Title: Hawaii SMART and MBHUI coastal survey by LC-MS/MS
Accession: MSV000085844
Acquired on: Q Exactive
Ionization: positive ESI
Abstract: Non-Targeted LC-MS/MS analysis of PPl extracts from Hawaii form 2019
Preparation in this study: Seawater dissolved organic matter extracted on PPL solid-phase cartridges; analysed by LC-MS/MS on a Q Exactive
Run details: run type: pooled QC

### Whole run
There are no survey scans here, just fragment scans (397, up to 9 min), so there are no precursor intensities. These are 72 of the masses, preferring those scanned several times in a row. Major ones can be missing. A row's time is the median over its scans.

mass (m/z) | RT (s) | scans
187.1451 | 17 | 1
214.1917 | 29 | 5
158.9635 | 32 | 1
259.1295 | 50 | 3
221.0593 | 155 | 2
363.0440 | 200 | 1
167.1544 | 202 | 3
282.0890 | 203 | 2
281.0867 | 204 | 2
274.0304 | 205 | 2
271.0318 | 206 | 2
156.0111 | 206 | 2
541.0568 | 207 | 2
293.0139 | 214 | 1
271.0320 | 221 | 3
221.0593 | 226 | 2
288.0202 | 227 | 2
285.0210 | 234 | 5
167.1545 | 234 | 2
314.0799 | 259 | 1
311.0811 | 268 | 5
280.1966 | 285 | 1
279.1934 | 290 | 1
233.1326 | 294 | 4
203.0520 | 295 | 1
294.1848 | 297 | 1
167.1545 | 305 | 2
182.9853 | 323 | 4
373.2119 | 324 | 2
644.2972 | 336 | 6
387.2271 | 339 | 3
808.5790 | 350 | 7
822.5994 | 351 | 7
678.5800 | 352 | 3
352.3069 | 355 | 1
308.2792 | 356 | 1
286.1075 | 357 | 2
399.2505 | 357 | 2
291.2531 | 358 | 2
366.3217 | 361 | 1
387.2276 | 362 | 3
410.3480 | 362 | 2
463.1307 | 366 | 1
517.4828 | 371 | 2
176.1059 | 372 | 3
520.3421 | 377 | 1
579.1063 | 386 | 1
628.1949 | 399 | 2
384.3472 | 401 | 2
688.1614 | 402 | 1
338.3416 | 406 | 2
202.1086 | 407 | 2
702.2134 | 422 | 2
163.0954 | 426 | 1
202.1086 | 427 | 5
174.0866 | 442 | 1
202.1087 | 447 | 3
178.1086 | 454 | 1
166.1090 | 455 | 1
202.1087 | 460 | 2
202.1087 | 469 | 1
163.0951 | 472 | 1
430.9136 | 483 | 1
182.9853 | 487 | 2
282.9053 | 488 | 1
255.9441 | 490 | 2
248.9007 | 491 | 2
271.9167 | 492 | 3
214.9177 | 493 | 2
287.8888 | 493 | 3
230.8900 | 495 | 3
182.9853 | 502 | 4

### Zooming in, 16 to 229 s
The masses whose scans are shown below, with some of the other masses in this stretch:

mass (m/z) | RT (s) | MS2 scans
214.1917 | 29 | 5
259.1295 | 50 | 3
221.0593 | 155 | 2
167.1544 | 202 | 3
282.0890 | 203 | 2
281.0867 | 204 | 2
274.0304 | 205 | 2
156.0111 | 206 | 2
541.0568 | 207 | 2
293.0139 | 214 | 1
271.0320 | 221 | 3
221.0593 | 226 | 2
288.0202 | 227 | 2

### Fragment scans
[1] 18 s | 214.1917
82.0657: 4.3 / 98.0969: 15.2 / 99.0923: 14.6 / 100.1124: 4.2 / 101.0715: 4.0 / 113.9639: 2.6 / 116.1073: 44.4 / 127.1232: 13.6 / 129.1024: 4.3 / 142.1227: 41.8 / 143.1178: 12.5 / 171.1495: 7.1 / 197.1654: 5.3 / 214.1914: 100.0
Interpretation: Tentative composition C11H24N3O+. (p = 0.87).
Peaks:
  214.1914 = C11H24N3O+ (precursor)
  197.1654 = C11H21N2O+
  171.1495 = C9H19N2O+
  143.1178 = C7H15N2O+
  142.1227 = C8H16NO+
  129.1024 = C6H13N2O+
  127.1232 = C7H15N2+
  116.1073 = C6H14NO+
  101.0715 = C4H9N2O+
  100.1124 = C6H14N+
  99.0923 = C5H11N2+
  98.0969 = C6H12N+
  82.0657 = C5H8N+

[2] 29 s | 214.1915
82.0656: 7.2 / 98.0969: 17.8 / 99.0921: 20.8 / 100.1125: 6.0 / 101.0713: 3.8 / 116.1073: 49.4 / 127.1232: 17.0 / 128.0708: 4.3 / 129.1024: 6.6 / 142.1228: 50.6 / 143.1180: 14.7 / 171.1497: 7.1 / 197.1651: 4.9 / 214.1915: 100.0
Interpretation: Tentative composition C11H24N3O+. (p = 0.87).
Peaks:
  214.1915 = C11H24N3O+ (precursor)
  197.1651 = C11H21N2O+
  171.1497 = C9H19N2O+
  143.1180 = C7H15N2O+
  142.1228 = C8H16NO+
  129.1024 = C6H13N2O+
  127.1232 = C7H15N2+
  116.1073 = C6H14NO+
  101.0713 = C4H9N2O+
  100.1125 = C6H14N+
  99.0921 = C5H11N2+
  98.0969 = C6H12N+
  82.0656 = C5H8N+

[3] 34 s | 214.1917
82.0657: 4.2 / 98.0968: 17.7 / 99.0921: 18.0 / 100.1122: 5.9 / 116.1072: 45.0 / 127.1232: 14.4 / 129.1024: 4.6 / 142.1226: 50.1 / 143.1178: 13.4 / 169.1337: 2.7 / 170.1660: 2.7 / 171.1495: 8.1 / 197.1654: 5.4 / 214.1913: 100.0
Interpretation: Tentative composition C11H24N3O+. (p = 0.87).
Peaks:
  214.1913 = C11H24N3O+ (precursor)
  197.1654 = C11H21N2O+
  171.1495 = C9H19N2O+
  170.1660 = C9H20N3+
  169.1337 = C9H17N2O+
  143.1178 = C7H15N2O+
  142.1226 = C8H16NO+
  129.1024 = C6H13N2O+
  127.1232 = C7H15N2+
  116.1072 = C6H14NO+
  100.1122 = C6H14N+
  99.0921 = C5H11N2+
  98.0968 = C6H12N+
  82.0657 = C5H8N+

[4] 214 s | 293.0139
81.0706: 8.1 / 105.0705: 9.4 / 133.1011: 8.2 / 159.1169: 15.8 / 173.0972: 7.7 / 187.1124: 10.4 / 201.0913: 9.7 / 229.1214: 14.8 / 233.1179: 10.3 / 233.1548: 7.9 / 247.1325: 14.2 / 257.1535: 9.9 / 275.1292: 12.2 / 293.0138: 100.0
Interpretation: Ion formula C9H10N4NaO2S2+; adduct and structure open. Another ion of the same compound would help confirm this.

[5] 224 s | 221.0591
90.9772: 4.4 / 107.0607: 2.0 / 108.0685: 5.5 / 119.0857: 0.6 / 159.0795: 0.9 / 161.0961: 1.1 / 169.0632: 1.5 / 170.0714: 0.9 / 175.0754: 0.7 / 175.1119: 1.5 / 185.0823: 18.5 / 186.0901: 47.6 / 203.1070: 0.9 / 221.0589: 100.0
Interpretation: Ion C10H10ClN4+, likely [M+H]+ of C10H9ClN4; structure open. (p = 0.86).
Peaks:
  221.0589 = C10H10ClN4+ (precursor)
  186.0901 = C10H10N4+•
  185.0823 = C10H9N4+
  108.0685 = C6H8N2+•
  107.0607 = C6H7N2+
Structure candidates for C10H9ClN4 [M+H]+, most likely first:
  4-N-(6-chloropyridazin-3-yl)benzene-1,4-diamine, Nc1ccc(Nc2ccc(Cl)nn2)cc1, p=0.07
  Nc1ccc(Nc2nccc(Cl)n2)cc1 (in silico), p=0.06
  4-N-(5-chloropyrimidin-2-yl)benzene-1,4-diamine, Nc1ccc(Nc2ncc(Cl)cn2)cc1, p=0.06
  something else, p=0.81

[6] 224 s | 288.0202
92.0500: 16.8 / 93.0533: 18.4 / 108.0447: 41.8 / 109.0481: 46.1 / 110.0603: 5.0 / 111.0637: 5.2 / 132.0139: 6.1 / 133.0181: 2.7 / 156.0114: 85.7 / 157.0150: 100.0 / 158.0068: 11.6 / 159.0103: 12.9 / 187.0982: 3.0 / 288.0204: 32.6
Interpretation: Ion formula C10H11ClN3O3S+; adduct and structure open. (p = 0.92).
Peaks:
  288.0204 = C10H11ClN3O3S+ (precursor)
  159.0103 = C4H5N3O2S+•
  156.0114 = C6H6NO2S+
  110.0603 = C6H8NO+
  108.0447 = C6H6NO+
  92.0500 = C6H6N+

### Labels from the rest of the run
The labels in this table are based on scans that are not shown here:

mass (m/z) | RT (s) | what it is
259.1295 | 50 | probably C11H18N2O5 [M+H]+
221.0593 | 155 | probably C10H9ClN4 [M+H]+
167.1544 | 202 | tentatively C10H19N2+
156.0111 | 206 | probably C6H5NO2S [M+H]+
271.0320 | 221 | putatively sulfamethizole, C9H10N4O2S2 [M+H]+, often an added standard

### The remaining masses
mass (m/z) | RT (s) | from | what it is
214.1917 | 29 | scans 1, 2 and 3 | tentatively C11H24N3O+
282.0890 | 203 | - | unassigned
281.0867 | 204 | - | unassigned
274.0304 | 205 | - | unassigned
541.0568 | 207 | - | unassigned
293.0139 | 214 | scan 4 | probably C9H10N4NaO2S2+
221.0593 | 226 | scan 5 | probably C10H9ClN4 [M+H]+
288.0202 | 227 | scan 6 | C10H11ClN3O3S+